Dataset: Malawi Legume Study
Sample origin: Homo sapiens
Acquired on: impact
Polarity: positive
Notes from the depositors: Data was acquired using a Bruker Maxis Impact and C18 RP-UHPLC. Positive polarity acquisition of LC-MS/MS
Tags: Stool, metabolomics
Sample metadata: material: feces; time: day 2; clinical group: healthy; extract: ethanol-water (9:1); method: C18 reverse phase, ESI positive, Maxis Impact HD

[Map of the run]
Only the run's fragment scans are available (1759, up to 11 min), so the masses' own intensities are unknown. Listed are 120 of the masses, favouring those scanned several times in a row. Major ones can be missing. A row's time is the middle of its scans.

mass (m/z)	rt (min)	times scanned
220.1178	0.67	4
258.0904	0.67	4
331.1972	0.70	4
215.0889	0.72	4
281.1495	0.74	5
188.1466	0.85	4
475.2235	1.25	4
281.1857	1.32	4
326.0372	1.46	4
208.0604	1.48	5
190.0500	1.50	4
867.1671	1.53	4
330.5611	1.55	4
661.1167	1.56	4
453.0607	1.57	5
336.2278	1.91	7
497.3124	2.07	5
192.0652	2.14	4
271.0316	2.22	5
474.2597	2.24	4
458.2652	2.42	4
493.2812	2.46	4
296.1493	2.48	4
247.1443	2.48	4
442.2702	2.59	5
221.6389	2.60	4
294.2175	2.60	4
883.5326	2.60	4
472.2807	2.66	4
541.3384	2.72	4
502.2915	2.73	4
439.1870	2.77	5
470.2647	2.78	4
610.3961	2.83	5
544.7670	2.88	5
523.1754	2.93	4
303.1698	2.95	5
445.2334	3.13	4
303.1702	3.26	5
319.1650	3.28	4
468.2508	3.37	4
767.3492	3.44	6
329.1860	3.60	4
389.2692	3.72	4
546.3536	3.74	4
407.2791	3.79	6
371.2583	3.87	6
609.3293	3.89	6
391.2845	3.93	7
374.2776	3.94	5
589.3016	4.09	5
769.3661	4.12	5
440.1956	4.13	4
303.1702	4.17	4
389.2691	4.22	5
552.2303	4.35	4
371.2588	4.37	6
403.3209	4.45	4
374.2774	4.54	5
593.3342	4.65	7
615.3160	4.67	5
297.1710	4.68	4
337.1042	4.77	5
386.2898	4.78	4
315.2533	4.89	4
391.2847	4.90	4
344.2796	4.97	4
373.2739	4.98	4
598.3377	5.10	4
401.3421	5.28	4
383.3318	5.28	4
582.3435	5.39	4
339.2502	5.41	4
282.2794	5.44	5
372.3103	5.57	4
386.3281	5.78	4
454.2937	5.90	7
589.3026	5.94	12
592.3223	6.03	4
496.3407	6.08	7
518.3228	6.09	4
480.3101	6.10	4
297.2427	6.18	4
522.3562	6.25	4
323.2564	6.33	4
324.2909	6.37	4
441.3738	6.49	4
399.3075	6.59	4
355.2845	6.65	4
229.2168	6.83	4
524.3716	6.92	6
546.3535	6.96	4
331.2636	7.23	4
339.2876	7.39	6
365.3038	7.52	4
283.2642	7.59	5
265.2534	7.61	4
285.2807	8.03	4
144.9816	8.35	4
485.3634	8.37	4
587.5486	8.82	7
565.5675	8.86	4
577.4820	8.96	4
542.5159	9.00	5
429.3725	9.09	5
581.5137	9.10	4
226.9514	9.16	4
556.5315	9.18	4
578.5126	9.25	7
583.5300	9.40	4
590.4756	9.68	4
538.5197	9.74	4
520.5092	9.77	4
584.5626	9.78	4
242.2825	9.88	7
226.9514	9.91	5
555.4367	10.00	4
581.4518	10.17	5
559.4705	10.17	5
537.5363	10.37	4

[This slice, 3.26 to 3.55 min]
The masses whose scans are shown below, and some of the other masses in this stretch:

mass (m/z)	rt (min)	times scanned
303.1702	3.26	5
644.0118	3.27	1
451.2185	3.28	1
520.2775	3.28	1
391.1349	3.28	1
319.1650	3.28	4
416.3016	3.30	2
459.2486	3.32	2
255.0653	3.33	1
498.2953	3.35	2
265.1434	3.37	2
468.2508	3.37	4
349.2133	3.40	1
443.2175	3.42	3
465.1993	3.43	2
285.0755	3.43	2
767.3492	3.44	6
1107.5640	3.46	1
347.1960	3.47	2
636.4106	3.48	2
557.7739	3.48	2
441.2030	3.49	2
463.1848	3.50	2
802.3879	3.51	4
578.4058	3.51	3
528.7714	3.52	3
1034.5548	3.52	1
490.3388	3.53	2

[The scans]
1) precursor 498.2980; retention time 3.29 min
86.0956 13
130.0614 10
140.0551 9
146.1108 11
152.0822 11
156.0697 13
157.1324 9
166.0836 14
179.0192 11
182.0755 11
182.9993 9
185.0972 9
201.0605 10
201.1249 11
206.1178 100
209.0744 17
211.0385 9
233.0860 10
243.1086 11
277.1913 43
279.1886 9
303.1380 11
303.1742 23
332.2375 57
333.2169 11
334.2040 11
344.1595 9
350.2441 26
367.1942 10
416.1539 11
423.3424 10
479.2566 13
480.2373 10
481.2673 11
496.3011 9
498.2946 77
Low-mass fragments fit 86.0956 C5H12N+. No confident formula. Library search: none.

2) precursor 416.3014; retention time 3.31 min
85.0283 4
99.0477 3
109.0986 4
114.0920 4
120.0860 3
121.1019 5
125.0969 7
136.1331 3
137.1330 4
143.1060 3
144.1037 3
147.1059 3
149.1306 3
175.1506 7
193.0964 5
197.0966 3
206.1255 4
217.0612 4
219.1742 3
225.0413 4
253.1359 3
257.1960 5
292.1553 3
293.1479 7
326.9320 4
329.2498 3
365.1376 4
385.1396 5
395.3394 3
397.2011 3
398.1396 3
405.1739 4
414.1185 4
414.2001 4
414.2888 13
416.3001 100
Low-mass fragments fit 137.1330 C10H17+, 125.0969 C8H13O+, 121.1019 C9H13+, 114.0920 C6H12NO+, 85.0283 C4H5O2+. No confident formula. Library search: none.

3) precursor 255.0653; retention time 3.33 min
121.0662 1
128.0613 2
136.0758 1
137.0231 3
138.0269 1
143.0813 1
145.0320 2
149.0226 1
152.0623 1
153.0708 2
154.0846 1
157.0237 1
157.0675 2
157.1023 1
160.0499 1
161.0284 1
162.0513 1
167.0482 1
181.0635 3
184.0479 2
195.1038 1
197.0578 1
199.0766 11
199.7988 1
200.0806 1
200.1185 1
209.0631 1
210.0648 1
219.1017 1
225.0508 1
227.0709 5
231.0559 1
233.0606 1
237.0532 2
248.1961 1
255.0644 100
Ion formula C15H11O4+; adduct and structure open.

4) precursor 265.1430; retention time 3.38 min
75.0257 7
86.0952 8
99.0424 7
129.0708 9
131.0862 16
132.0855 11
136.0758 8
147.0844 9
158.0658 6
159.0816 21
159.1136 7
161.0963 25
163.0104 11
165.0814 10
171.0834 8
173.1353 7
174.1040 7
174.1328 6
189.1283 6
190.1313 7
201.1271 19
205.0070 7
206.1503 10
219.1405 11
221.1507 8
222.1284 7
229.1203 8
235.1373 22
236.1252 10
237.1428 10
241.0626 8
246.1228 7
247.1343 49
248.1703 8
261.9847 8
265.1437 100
Precursor loses CH2O2 + H2O to 201.1271. Low-mass fragments fit 131.0862 C10H11+, 129.0708 C10H9+. No confident formula. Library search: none.

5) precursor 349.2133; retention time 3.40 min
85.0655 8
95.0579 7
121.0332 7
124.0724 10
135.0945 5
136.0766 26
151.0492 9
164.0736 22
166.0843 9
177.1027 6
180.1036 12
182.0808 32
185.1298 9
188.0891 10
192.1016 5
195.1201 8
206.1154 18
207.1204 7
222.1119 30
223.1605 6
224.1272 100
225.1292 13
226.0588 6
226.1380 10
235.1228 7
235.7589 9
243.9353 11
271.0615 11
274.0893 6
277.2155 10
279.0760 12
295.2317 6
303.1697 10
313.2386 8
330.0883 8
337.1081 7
Likely formula C19H28N2O4 ([M+H]+, ion C19H29N2O4+). Confidence 0.83.
Peaks: m/z 303.1697 C17H23N2O3+ (C2H6O lost) | m/z 277.2155 C18H29O2+ (CN2O2 lost) | m/z 235.1228 C16H15N2+ | m/z 224.1272 C12H18NO3+ | m/z 222.1119 C12H16NO3+ | m/z 192.1016 C11H14NO2+ | m/z 182.0808 C9H12NO3+ | m/z 177.1027 C10H13N2O+ | m/z 151.0492 C7H7N2O2+ | m/z 136.0766 C8H10NO+ | m/z 85.0655 C5H9O+

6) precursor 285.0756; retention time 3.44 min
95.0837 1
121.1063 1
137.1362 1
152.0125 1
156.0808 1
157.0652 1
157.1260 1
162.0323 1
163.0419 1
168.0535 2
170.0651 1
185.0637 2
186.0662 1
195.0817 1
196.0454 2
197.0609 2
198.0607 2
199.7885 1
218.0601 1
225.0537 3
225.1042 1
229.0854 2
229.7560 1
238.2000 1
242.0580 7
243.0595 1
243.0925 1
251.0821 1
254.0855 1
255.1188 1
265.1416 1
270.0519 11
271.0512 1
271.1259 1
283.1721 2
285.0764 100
Ion formula C16H13O5+; adduct and structure open. Confidence 1.00.
Peaks: m/z 285.0764 precursor | m/z 270.0519 C15H10O5+• | m/z 242.0580 C14H10O4+• | m/z 229.0854 C14H13O3+ (C2O2 lost) | m/z 225.0537 C14H9O3+ (C2H4O2 lost) | m/z 197.0609 C13H9O2+ (C3H4O3 lost) | m/z 157.0652 C11H9O+

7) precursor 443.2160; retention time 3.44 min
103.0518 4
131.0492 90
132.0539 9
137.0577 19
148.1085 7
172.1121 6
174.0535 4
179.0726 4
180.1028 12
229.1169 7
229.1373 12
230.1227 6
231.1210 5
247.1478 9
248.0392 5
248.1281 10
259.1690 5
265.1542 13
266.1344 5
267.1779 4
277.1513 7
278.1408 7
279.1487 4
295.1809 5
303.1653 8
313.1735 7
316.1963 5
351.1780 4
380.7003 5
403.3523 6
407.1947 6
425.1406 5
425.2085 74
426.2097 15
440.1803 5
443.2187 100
Tentative composition C24H31N2O6+. Confidence 0.88.
Peaks: m/z 443.2187 precursor | m/z 425.2085 C24H29N2O5+ (H2O lost) | m/z 407.1947 C24H27N2O4+ (2 H2O lost) | m/z 351.1780 C19H27O6+ (C5H4N2 lost) | m/z 313.1735 C15H25N2O5+ | m/z 295.1809 C19H23N2O+ | m/z 279.1487 C18H19N2O+ | m/z 265.1542 C14H21N2O3+ | m/z 259.1690 C17H23O2+ | m/z 248.1281 C14H18NO3+ | m/z 247.1478 C19H19+ | m/z 231.1210 C11H19O5+ | m/z 229.1169 C10H17N2O4+ | m/z 180.1028 C10H14NO2+ | m/z 172.1121 C12H14N+ | m/z 131.0492 C9H7O+

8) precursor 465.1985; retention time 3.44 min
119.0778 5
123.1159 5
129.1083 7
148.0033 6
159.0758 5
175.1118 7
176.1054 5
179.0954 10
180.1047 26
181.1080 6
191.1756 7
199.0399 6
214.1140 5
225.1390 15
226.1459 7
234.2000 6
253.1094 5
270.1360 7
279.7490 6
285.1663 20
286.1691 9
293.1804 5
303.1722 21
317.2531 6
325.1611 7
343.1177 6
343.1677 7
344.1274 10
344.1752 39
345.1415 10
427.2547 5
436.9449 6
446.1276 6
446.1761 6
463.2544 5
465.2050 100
Low-mass fragments fit 159.0758 C6H11N2O3+. No confident formula. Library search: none.

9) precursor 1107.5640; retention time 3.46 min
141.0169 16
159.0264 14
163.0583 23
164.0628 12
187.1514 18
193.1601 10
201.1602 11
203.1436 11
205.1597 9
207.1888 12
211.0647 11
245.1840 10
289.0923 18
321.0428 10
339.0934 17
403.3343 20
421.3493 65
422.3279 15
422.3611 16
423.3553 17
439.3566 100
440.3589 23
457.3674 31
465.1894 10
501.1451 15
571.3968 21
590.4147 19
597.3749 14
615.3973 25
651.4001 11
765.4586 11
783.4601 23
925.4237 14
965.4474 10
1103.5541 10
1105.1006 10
[M+H]+ of C53H86O24; a weak lead is Soyasaponin A2, CC1(C)CC2C3=CCC4C5(C)CCC(OC6OC(C(=O)O)C(O)C(O)C6OC6OC(CO)C(O)C(O)C6O)C(C)(CO)C5CCC4(C)C3(C)CCC2(C)C(OC2OCC(O)C(OC3OC(CO)C(O)C(O)C3O)C2O)C1O or something close to it. Confidence 0.63.
Peaks: m/z 925.4237 C42H69O22+ | m/z 783.4601 C34H71O19+ | m/z 765.4586 C38H69O15+ | m/z 615.3973 C29H59O13+ | m/z 465.1894 C27H29O7+ | m/z 457.3674 C30H49O3+ | m/z 439.3566 C30H47O2+ | m/z 421.3493 C23H49O6+ | m/z 403.3343 C30H43+ | m/z 339.0934 C12H19O11+ | m/z 289.0923 C12H17O8+ | m/z 205.1597 C14H21O+ | m/z 203.1436 C14H19O+ | m/z 164.0628 C13H8+•

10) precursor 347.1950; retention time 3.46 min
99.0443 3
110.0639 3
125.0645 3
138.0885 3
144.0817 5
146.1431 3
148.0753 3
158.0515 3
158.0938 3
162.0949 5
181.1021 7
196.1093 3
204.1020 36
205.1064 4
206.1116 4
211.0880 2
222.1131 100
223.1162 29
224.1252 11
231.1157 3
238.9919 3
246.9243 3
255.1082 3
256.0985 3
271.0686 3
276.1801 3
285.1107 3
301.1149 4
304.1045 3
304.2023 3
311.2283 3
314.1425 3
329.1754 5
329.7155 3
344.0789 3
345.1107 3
Likely formula C19H26N2O4 ([M+H]+, ion C19H27N2O4+). A better scan would help confirm this. Confidence 0.76.
Peaks: m/z 222.1131 C12H16NO3+ | m/z 204.1020 C12H14NO2+ | m/z 181.1021 C14H13+ | m/z 144.0817 C10H10N+

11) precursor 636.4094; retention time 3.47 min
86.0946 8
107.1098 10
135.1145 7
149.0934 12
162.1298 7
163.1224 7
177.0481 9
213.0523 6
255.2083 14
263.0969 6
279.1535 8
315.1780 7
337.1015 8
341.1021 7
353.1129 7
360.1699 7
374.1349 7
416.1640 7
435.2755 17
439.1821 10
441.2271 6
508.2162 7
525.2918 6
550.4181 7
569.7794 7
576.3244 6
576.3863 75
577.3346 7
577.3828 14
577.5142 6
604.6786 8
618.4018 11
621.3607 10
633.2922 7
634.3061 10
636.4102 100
Likely formula C35H57NO9 ([M+H]+, ion C35H58NO9+). Confidence 0.88. Likely class: Steroids and steroid derivatives. A better scan would help confirm this.
Peaks: m/z 636.4102 precursor | m/z 618.4018 C35H56NO8+ (H2O lost) | m/z 577.3346 C32H49O9+ (C3H9N lost) | m/z 576.3863 C33H54NO7+ (C2H4O2 lost) | m/z 439.1821 C21H29NO9+• | m/z 435.2755 C25H39O6+ | m/z 341.1021 C19H17O6+ | m/z 315.1780 C16H27O6+
Possible structures for C35H57NO9 [M+H]+ (probability): CC(=O)OC1CC(C)CNC12OC1CC3C4CCC5CC(OC6OC(CO)C(O)C(O)C6O)CCC5(C)C4CCC3(C)C1C2C (in silico) (0.15) | not listed (0.85)

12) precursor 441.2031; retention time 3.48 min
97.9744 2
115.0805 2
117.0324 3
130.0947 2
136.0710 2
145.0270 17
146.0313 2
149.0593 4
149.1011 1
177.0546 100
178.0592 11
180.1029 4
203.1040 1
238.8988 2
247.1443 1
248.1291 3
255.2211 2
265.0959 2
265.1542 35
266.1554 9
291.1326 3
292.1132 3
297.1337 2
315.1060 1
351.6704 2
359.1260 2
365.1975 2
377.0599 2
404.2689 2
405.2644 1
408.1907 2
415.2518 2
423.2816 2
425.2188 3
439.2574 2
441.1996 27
Tentative: Diferuloyl putrescine (C24H28N2O6, [M+H]+), COc1cc(C=CC(=O)NCCCCNC(=O)C=Cc2ccc(O)c(OC)c2)ccc1O, or a close isomer.
Peaks: m/z 441.1996 precursor | m/z 265.1542 C14H21N2O3+ | m/z 248.1291 C14H18NO3+ | m/z 247.1443 C14H19N2O2+ | m/z 177.0546 C10H9O3+ | m/z 149.0593 C9H9O2+ | m/z 117.0324 C8H5O+

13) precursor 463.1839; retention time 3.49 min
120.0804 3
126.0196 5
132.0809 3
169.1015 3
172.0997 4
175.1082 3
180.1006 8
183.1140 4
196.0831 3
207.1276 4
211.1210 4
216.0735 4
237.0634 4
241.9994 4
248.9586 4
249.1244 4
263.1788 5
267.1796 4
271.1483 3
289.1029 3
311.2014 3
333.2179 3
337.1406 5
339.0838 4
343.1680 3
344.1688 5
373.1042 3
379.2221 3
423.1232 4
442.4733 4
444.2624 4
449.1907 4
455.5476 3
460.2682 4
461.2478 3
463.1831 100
Appears at about the same time as scan 12, and together they fit one molecule, C24H28N2O6, as [M+H]+ there and [M+Na]+ here. [M+Na]+ of C24H28N2O6; best candidate, uncertain: Diferuloyl putrescine, COc1cc(C=CC(=O)NCCCCNC(=O)C=Cc2ccc(O)c(OC)c2)ccc1O. Confidence 0.66. Likely class: Cinnamic acids and derivatives. A better scan would help confirm this.
Peaks: m/z 463.1831 precursor | m/z 373.1042 C21H18NaO5+ (C3H10N2O lost) | m/z 343.1680 C22H24NaO2+ | m/z 311.2014 C21H27O2+ | m/z 289.1029 C14H18NaO5+ | m/z 271.1483 C21H19+ | m/z 263.1788 C20H23+ | m/z 237.0634 C12H10N2NaO2+ | m/z 216.0735 C8H12N2O5+• | m/z 211.1210 C12H16N2Na+ | m/z 196.0831 C9H12N2O3+• | m/z 172.0997 C11H12N2+• | m/z 169.1015 C13H13+ | m/z 132.0809 C9H10N+ | m/z 120.0804 C8H10N+
Possible structures for C24H28N2O6 [M+Na]+ (probability): Diferuloyl putrescine, COc1cc(C=CC(=O)NCCCCNC(=O)C=Cc2ccc(O)c(OC)c2)ccc1O (0.66) | COc1ccc(C=CC(=O)NCCCCNC(=O)C=Cc2ccc(OC)c(O)c2)cc1O (0.06) | not listed (0.28)

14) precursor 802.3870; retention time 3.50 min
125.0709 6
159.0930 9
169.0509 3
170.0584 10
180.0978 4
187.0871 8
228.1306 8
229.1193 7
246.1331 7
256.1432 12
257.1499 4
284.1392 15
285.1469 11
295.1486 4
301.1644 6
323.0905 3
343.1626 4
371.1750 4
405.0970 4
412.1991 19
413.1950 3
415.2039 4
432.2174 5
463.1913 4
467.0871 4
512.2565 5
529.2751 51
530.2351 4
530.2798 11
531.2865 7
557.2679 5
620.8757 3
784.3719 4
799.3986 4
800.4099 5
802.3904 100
Likely formula C40H51N9O9 ([M+H]+, ion C40H52N9O9+). Confidence 0.86. Likely class: Carboxylic acids and derivatives. A better scan would help confirm this.
Peaks: m/z 802.3904 precursor | m/z 784.3719 C40H50N9O8+ (H2O lost) | m/z 467.0871 C26H15N2O7+ | m/z 284.1392 C16H18N3O2+ | m/z 256.1432 C15H18N3O+ | m/z 187.0871 C11H11N2O+ | m/z 180.0978 C5H14N3O4+ | m/z 170.0584 C9H6N4+• | m/z 169.0509 C9H5N4+ | m/z 125.0709 C6H9N2O+
Possible structures for C40H51N9O9 [M+H]+ (probability): CC(C)C(NC(=O)C(CCC(N)=O)NC(=O)C(Cc1c[nH]c2ccccc12)NC(=O)C1CCCN1C(=O)C(Cc1c[nH]c2ccccc12)NC(=O)C(N)CO)C(=O)O (in silico) (0.14) | not listed (0.86)

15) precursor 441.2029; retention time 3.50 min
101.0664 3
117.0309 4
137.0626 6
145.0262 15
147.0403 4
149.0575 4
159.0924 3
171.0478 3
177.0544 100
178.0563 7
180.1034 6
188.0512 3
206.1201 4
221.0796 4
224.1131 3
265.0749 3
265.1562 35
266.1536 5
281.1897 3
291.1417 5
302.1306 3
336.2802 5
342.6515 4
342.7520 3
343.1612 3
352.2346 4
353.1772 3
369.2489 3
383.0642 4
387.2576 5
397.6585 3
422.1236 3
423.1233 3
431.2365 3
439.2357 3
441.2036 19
Likely Diferuloyl putrescine, COc1cc(C=CC(=O)NCCCCNC(=O)C=Cc2ccc(O)c(OC)c2)ccc1O or a close isomer (C24H28N2O6, [M+H]+). Confidence 0.74. Likely class: Cinnamic acids and derivatives.
Peaks: m/z 441.2036 precursor | m/z 266.1536 C18H20NO+ | m/z 265.1562 C14H21N2O3+ | m/z 177.0544 C10H9O3+
Possible structures for C24H28N2O6 [M+H]+ (probability): Diferuloyl putrescine, COc1cc(C=CC(=O)NCCCCNC(=O)C=Cc2ccc(O)c(OC)c2)ccc1O (0.45) | COc1ccc(C=CC(=O)NCCCCNC(=O)C=Cc2ccc(OC)c(O)c2)cc1O (0.12) | not listed (0.43)

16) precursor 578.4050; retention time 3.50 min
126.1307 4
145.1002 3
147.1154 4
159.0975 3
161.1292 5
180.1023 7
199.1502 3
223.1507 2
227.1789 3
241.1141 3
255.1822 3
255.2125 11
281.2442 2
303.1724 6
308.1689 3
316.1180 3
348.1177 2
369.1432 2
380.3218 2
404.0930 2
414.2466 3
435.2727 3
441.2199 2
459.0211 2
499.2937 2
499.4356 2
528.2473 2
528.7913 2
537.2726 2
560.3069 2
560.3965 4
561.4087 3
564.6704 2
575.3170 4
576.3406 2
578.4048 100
Tentative composition C33H56NO7+.

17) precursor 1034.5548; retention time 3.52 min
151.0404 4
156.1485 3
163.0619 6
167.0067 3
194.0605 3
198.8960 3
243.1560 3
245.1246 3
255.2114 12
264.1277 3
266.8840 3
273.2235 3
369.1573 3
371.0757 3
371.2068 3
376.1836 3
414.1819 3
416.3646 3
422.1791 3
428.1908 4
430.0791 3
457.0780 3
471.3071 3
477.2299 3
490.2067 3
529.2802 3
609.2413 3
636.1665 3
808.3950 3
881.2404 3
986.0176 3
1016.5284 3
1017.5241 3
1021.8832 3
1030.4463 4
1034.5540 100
[M+H]+ of C50H83NO21; a weak lead is Tomatine, CC1CCC2(NC1)OC1CC3C4CCC5CC(OC6OC(CO)C(OC7OC(CO)C(O)C(OC8OCC(O)C(O)C8O)C7OC7OC(CO)C(O)C(O)C7O)C(O)C6O)CCC5(C)C4CCC3(C)C1C2C or something close to it. Confidence 0.66.
Peaks: m/z 1034.5540 precursor | m/z 1017.5241 C50H81O21+ (NH3 lost) | m/z 808.3950 C37H62NO18+ | m/z 490.2067 C25H32NO9+ | m/z 457.0780 C22H17O11+ | m/z 428.1908 C20H30NO9+ | m/z 422.1791 C21H28NO8+ | m/z 416.3646 C28H48O2+• | m/z 414.1819 C27H26O4+• | m/z 376.1836 C13H30NO11+ | m/z 371.2068 C19H31O7+ | m/z 371.0757 C19H15O8+ | m/z 369.1573 C21H23NO5+• | m/z 255.2114 C19H27+ | m/z 194.0605 C13H8NO+ | m/z 163.0619 C9H9NO2+•

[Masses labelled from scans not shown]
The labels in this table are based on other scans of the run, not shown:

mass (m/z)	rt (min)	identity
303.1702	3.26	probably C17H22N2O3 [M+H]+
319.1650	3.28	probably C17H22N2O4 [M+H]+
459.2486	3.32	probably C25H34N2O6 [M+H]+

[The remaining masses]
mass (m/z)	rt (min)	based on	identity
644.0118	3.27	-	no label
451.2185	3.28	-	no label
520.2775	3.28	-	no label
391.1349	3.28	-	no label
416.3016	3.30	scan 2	no label
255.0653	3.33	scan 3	probably C15H11O4+
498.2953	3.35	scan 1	no label
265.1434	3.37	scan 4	no label
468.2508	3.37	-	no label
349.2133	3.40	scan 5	probably C19H28N2O4 [M+H]+
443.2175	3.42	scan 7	tentatively C24H31N2O6+
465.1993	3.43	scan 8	no label
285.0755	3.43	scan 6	C16H13O5+
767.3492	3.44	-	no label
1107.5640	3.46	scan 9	tentatively Soyasaponin A2 or an isomer, C53H86O24 [M+H]+
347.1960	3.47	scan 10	probably C19H26N2O4 [M+H]+
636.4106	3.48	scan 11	probably C35H57NO9 [M+H]+
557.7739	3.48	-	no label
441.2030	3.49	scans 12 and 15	likely Diferuloyl putrescine or an isomer, C24H28N2O6 [M+H]+
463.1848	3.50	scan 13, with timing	probably [M+Na]+ of the molecule that gives 441.2030 (likely Diferuloyl putrescine or an isomer)
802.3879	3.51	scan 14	probably C40H51N9O9 [M+H]+
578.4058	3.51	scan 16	tentatively C33H56NO7+
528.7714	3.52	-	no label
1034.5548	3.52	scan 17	tentatively Tomatine or an isomer, C50H83NO21 [M+H]+
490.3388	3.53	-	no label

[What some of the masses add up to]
- At 3.49 min, 2 masses probably come from one molecule, likely Diferuloyl putrescine or an isomer (C24H28N2O6): 441.2030 [M+H]+ and 463.1848 [M+Na]+.